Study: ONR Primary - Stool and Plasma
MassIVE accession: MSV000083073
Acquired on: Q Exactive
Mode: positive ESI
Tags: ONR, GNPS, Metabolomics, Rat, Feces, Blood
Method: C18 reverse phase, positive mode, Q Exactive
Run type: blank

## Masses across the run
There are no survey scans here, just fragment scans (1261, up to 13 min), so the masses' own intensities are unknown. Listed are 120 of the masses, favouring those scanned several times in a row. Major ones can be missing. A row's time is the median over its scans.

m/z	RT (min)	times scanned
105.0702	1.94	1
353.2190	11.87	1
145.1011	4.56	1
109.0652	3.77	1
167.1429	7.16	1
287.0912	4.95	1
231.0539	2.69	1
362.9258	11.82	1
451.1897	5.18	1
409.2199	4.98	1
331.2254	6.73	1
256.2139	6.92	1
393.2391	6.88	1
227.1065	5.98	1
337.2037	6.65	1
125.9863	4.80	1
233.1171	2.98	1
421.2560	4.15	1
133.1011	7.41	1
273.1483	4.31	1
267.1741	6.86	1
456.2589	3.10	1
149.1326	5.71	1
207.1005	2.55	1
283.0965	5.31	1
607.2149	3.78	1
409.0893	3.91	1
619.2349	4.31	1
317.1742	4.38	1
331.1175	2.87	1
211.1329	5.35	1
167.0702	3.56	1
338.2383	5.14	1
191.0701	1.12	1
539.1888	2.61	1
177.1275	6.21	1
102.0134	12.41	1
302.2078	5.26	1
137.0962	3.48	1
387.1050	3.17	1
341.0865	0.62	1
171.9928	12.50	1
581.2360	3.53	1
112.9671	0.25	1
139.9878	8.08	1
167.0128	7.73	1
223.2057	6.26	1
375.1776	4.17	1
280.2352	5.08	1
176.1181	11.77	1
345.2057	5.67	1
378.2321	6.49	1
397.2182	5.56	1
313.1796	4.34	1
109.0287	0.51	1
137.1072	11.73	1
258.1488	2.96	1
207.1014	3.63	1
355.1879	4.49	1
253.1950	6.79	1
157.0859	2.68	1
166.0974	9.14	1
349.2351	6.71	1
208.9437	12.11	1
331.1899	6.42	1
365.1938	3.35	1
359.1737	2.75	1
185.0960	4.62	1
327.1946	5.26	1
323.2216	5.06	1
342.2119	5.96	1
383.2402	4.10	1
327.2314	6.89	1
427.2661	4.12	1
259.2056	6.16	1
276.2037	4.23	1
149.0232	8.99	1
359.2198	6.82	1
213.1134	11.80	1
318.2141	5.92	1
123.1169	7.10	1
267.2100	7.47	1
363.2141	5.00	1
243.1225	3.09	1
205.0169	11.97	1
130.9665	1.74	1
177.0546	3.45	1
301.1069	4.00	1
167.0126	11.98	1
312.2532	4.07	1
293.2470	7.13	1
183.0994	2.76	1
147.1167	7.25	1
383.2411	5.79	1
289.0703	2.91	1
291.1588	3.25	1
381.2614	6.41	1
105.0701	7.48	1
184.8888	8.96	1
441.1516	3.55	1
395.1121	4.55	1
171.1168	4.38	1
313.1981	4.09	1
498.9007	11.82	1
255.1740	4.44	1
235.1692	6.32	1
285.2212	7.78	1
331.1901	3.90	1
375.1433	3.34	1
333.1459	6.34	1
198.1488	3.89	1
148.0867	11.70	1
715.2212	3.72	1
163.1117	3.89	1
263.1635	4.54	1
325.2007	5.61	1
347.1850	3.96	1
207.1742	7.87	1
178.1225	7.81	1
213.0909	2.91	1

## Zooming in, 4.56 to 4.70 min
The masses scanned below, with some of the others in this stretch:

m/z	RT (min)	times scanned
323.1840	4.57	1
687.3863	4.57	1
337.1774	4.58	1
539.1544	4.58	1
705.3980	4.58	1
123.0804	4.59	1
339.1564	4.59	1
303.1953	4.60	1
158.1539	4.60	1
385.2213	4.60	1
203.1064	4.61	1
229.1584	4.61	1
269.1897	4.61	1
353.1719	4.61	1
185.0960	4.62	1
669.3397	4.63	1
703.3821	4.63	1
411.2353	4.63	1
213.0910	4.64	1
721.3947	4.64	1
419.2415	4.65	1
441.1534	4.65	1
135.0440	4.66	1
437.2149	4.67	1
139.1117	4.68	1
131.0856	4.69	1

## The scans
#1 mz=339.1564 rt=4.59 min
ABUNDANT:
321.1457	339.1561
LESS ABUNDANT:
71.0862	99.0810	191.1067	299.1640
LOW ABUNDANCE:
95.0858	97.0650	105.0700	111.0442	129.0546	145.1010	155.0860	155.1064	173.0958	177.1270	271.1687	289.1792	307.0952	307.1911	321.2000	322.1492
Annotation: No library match. Formula: undetermined. Precursor loses H2O to 321.1457. Low-mass fragments fit 155.0860 C12H11+, 111.0442 C6H7O2+, 99.0810 C6H11O+, 71.0862 C5H11+.

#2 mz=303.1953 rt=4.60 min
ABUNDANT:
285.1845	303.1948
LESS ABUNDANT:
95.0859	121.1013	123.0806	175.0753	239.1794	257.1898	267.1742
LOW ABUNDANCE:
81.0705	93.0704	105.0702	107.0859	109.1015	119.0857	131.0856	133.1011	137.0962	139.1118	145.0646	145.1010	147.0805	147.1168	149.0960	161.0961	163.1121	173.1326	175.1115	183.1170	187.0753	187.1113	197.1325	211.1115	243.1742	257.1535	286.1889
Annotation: Likely formula C19H26O3 ([M+H]+, ion C19H27O3+). (p = 0.85).
Peak formulas, by exact mass:
81.0705 = C6H9+
93.0704 = C7H9+
95.0859 = C7H11+
105.0702 = C8H9+ (C11H18O3 lost)
107.0859 = C8H11+ (C11H16O3 lost)
109.1015 = C8H13+ (C11H14O3 lost)
119.0857 = C9H11+ (C10H16O3 lost)
121.1013 = C9H13+ (C10H14O3 lost)
123.0806 = C8H11O+ (C11H16O2 lost)
131.0856 = C10H11+ (C9H16O3 lost)
133.1011 = C10H13+ (C9H14O3 lost)
137.0962 = C9H13O+ (C10H14O2 lost)
139.1118 = C9H15O+ (C10H12O2 lost)
145.0646 = C10H9O+ (C9H18O2 lost)
145.1010 = C11H13+ (C8H14O3 lost)
147.0805 = C10H11O+ (C9H16O2 lost)
147.1168 = C11H15+ (C8H12O3 lost)
149.0960 = C10H13O+ (C9H14O2 lost)
161.0961 = C11H13O+ (C8H14O2 lost)
163.1121 = C11H15O+ (C8H12O2 lost)
173.1326 = C13H17+ (C6H10O3 lost)
175.0753 = C11H11O2+ (C8H16O lost)
175.1115 = C12H15O+ (C7H12O2 lost)
183.1170 = C14H15+ (C5H12O3 lost)
187.0753 = C12H11O2+ (C7H16O lost)
187.1113 = C13H15O+ (C6H12O2 lost)
197.1325 = C15H17+ (C4H10O3 lost)
239.1794 = C18H23+ (CH2O2 + H2O lost)
243.1742 = C17H23O+ (C2H4O2 lost)
257.1535 = C17H21O2+ (C2H6O lost)
257.1898 = C18H25O+ (CH2O2 lost)
267.1742 = C19H23O+ (2 H2O lost)
303.1948 = C19H27O3+ (precursor)

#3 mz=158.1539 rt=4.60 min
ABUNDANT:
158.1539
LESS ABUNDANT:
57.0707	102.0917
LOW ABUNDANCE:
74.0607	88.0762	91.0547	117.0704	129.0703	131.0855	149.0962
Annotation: Likely formula C9H19NO ([M+H]+, ion C9H20NO+). This scan alone may not settle the call. (p = 0.92).
Peak formulas, by exact mass:
57.0707 = C4H9+ (C5H11NO lost)
74.0607 = C3H8NO+ (C6H12 lost)
88.0762 = C4H10NO+ (C5H10 lost)
102.0917 = C5H12NO+ (C4H8 lost)
158.1539 = C9H20NO+ (precursor)

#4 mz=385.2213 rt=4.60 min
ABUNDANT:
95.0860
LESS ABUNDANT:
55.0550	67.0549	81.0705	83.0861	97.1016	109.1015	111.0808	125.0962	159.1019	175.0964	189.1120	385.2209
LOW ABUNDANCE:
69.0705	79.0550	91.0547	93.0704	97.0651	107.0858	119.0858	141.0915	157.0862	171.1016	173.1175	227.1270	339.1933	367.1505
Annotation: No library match. Formula candidates: C20H33O7+, score 0.73. Under C20H33O7+: fragment formulas: 189.1120 C9H17O4+, 175.0964 C8H15O4+, 173.1175 C9H17O3+, 171.1016 C9H15O3+, 159.1019 C8H15O3+, 157.0862 C8H13O3+, 141.0915 C8H13O2+, 125.0962 C8H13O+, 119.0858 C9H11+, 111.0808 C7H11O+, 109.1015 C8H13+, 107.0858 C8H11+, 97.1016 C7H13+, 97.0651 C6H9O+, 95.0860 C7H11+, 93.0704 C7H9+, 91.0547 C7H7+, 83.0861 C6H11+, 81.0705 C6H9+, 79.0550 C6H7+, 69.0705 C5H9+, 67.0549 C5H7+, 55.0550 C4H7+.

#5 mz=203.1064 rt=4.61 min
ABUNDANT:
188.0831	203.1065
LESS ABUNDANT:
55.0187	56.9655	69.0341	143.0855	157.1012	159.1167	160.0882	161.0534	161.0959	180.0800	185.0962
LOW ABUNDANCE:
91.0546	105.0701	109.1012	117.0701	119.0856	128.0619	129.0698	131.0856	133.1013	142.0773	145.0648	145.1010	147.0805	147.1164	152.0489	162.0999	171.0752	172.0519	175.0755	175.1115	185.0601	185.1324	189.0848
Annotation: The ion is C13H15O2+. (p = 0.96).
Peak formulas, by exact mass:
55.0187 = C3H3O+ (C10H12O lost)
69.0341 = C4H5O+ (C9H10O lost)
91.0546 = C7H7+ (C6H8O2 lost)
105.0701 = C8H9+ (C5H6O2 lost)
117.0701 = C9H9+ (C4H6O2 lost)
119.0856 = C9H11+ (C4H4O2 lost)
129.0698 = C10H9+ (C3H6O2 lost)
131.0856 = C10H11+ (C3H4O2 lost)
133.1013 = C10H13+ (C3H2O2 lost)
143.0855 = C11H11+ (C2H4O2 lost)
145.0648 = C10H9O+ (C3H6O lost)
145.1010 = C11H13+ (C2H2O2 lost)
147.0805 = C10H11O+ (C3H4O lost)
147.1164 = C11H15+ (C2O2 lost)
157.1012 = C12H13+ (CH2O2 lost)
159.1167 = C12H15+ (CO2 lost)
160.0882 = C11H12O+•
161.0959 = C11H13O+ (C2H2O lost)
175.0755 = C11H11O2+ (C2H4 lost)
175.1115 = C12H15O+ (CO lost)
185.0962 = C13H13O+ (H2O lost)
188.0831 = C12H12O2+•
203.1065 = C13H15O2+ (precursor)

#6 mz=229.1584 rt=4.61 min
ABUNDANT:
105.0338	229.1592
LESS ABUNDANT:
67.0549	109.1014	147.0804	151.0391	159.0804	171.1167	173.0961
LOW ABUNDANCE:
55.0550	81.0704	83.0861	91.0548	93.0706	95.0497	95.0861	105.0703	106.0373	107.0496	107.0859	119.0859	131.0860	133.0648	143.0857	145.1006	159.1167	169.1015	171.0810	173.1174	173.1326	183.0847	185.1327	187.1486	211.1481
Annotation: The ion is C16H21O+. (p = 1.00).
Peak formulas, by exact mass:
55.0550 = C4H7+ (C12H14O lost)
67.0549 = C5H7+ (C11H14O lost)
81.0704 = C6H9+ (C10H12O lost)
83.0861 = C6H11+ (C10H10O lost)
91.0548 = C7H7+ (C9H14O lost)
93.0706 = C7H9+ (C9H12O lost)
95.0497 = C6H7O+ (C10H14 lost)
95.0861 = C7H11+ (C9H10O lost)
105.0338 = C7H5O+ (C9H16 lost)
105.0703 = C8H9+ (C8H12O lost)
107.0496 = C7H7O+ (C9H14 lost)
107.0859 = C8H11+ (C8H10O lost)
109.1014 = C8H13+ (C8H8O lost)
119.0859 = C9H11+ (C7H10O lost)
131.0860 = C10H11+ (C6H10O lost)
133.0648 = C9H9O+ (C7H12 lost)
143.0857 = C11H11+ (C5H10O lost)
145.1006 = C11H13+ (C5H8O lost)
147.0804 = C10H11O+ (C6H10 lost)
159.0804 = C11H11O+ (C5H10 lost)
159.1167 = C12H15+ (C4H6O lost)
169.1015 = C13H13+ (C3H8O lost)
171.0810 = C12H11O+ (C4H10 lost)
171.1167 = C13H15+ (C3H6O lost)
173.0961 = C12H13O+ (C4H8 lost)
173.1326 = C13H17+ (C3H4O lost)
185.1327 = C14H17+ (C2H4O lost)
187.1486 = C14H19+ (C2H2O lost)
211.1481 = C16H19+ (H2O lost)
229.1592 = C16H21O+ (precursor)

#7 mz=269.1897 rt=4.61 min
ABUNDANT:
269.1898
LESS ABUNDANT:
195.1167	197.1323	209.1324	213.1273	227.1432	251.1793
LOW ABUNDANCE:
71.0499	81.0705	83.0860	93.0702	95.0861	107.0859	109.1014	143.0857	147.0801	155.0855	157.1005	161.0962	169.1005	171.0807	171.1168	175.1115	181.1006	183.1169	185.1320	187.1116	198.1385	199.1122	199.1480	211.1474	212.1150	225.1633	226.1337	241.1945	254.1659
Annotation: The ion is C19H25O+. (p = 1.00).
Peak formulas, by exact mass:
71.0499 = C4H7O+ (C15H18 lost)
81.0705 = C6H9+ (C13H16O lost)
83.0860 = C6H11+ (C13H14O lost)
93.0702 = C7H9+ (C12H16O lost)
95.0861 = C7H11+ (C12H14O lost)
107.0859 = C8H11+ (C11H14O lost)
109.1014 = C8H13+ (C11H12O lost)
143.0857 = C11H11+ (C8H14O lost)
147.0801 = C10H11O+ (C9H14 lost)
155.0855 = C12H11+ (C7H14O lost)
161.0962 = C11H13O+ (C8H12 lost)
171.0807 = C12H11O+ (C7H14 lost)
171.1168 = C13H15+ (C6H10O lost)
175.1115 = C12H15O+ (C7H10 lost)
183.1169 = C14H15+ (C5H10O lost)
185.1320 = C14H17+ (C5H8O lost)
187.1116 = C13H15O+ (C6H10 lost)
195.1167 = C15H15+ (C4H10O lost)
197.1323 = C15H17+ (C4H8O lost)
199.1122 = C14H15O+ (C5H10 lost)
199.1480 = C15H19+ (C4H6O lost)
209.1324 = C16H17+ (C3H8O lost)
213.1273 = C15H17O+ (C4H8 lost)
225.1633 = C17H21+ (C2H4O lost)
227.1432 = C16H19O+ (C3H6 lost)
251.1793 = C19H23+ (H2O lost)
269.1898 = C19H25O+ (precursor)

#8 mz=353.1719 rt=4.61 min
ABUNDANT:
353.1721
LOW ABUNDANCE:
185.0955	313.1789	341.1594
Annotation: Best ion formula, uncertain: C20H26NaO4+. This scan alone may not settle the call.

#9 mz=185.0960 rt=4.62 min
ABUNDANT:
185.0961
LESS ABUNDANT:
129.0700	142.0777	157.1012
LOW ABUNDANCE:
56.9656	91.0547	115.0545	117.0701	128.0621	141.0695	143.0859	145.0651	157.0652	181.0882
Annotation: The ion is C13H13O+. (p = 1.00).
Peak formulas, by exact mass:
91.0547 = C7H7+ (C6H6O lost)
115.0545 = C9H7+ (C4H6O lost)
117.0701 = C9H9+ (C4H4O lost)
128.0621 = C10H8+•
129.0700 = C10H9+ (C3H4O lost)
141.0695 = C11H9+ (C2H4O lost)
142.0777 = C11H10+•
143.0859 = C11H11+ (C2H2O lost)
145.0651 = C10H9O+ (C3H4 lost)
157.0652 = C11H9O+ (C2H4 lost)
157.1012 = C12H13+ (CO lost)
185.0961 = C13H13O+ (precursor)

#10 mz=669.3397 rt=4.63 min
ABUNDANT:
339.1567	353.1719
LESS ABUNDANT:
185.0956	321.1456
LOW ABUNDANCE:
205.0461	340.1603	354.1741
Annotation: Likely formula C39H50O8 ([M+Na]+, ion C39H50NaO8+).

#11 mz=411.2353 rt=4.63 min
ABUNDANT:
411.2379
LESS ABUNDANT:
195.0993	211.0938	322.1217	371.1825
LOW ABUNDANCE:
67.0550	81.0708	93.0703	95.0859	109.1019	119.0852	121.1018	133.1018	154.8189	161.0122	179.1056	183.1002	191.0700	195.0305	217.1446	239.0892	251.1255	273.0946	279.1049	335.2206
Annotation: Best ion formula, uncertain: C20H36NaO7+. This spectrum alone may not be enough to confirm it. (p = 0.56).
Peak formulas, by exact mass:
67.0550 = C5H7+
81.0708 = C6H9+
93.0703 = C7H9+
95.0859 = C7H11+
109.1019 = C8H13+
119.0852 = C9H11+
121.1018 = C9H13+
133.1018 = C10H13+
179.1056 = C9H16NaO2+
183.1002 = C8H16NaO3+
191.0700 = C11H11O3+
195.0993 = C9H16NaO3+
211.0938 = C9H16NaO4+
217.1446 = C11H21O4+ (C9H15NaO3 lost)
239.0892 = C10H16NaO5+ (C10H20O2 lost)
251.1255 = C12H20NaO4+ (C8H16O3 lost)
273.0946 = C10H18NaO7+ (C10H18 lost)
335.2206 = C18H32NaO4+ (C2H4O3 lost)
411.2379 = C20H36NaO7+ (precursor)

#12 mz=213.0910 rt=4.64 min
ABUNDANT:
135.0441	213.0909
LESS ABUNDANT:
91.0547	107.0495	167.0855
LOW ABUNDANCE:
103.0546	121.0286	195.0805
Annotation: The ion is C14H13O2+. (p = 1.00). Likely class: Stilbenes.
Peak formulas, by exact mass:
91.0547 = C7H7+ (C7H6O2 lost)
103.0546 = C8H7+ (C6H6O2 lost)
107.0495 = C7H7O+ (C7H6O lost)
121.0286 = C7H5O2+ (C7H8 lost)
135.0441 = C8H7O2+ (C6H6 lost)
167.0855 = C13H11+ (CH2O2 lost)
195.0805 = C14H11O+ (H2O lost)
213.0909 = C14H13O2+ (precursor)

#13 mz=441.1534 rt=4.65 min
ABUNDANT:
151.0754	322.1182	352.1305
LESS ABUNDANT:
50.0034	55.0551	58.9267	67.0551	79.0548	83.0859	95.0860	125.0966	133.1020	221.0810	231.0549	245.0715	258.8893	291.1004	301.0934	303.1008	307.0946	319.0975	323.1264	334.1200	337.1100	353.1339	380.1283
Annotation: Best ion formula, uncertain: C24H25O8+. (p = 0.56).
Peak formulas, by exact mass:
55.0551 = C4H7+
67.0551 = C5H7+
79.0548 = C6H7+
83.0859 = C6H11+
95.0860 = C7H11+
125.0966 = C8H13O+
133.1020 = C10H13+
151.0754 = C9H11O2+
221.0810 = C12H13O4+
301.0934 = C13H17O8+ (C11H8 lost)
319.0975 = C20H15O4+ (C4H10O4 lost)
334.1200 = C21H18O4+•
352.1305 = C21H20O5+•

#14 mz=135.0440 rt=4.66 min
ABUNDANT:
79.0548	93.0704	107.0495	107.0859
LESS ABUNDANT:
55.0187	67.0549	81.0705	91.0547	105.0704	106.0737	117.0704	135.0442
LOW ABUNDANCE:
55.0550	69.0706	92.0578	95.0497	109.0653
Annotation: The ion is C8H7O2+. Possibly formed in the source.

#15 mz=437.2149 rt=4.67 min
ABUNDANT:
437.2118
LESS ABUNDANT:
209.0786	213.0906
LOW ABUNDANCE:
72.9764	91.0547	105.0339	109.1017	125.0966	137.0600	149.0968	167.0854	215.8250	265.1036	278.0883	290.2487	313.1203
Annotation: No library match. Formula: undetermined. Low-mass fragments fit 149.0968 C10H13O+, 125.0966 C8H13O+, 109.1017 C8H13+, 91.0547 C7H7+.

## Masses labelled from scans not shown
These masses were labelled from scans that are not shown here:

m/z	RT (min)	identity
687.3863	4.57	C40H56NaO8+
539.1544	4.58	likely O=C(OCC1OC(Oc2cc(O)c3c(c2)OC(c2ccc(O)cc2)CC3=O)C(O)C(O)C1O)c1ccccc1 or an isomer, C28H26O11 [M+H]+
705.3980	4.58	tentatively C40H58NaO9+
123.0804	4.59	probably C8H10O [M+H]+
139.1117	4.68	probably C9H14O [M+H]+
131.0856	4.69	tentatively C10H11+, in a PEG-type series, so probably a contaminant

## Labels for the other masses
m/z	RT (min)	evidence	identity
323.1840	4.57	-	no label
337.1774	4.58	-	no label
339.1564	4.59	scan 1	no label
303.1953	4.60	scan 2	probably C19H26O3 [M+H]+
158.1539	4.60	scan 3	probably C9H19NO [M+H]+
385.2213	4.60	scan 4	no label
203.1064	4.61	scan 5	C13H15O2+
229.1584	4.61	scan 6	C16H21O+
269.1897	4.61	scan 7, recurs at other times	C19H25O+ (perhaps background, or a peak's tail)
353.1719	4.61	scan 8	tentatively C20H26NaO4+
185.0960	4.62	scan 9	C13H13O+
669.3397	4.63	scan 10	probably C39H50O8 [M+Na]+
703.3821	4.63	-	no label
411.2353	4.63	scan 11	tentatively C20H36NaO7+
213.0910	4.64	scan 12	C14H13O2+
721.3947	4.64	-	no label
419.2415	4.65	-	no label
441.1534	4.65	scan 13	tentatively C24H25O8+
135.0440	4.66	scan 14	probably C8H7O2+
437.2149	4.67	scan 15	no label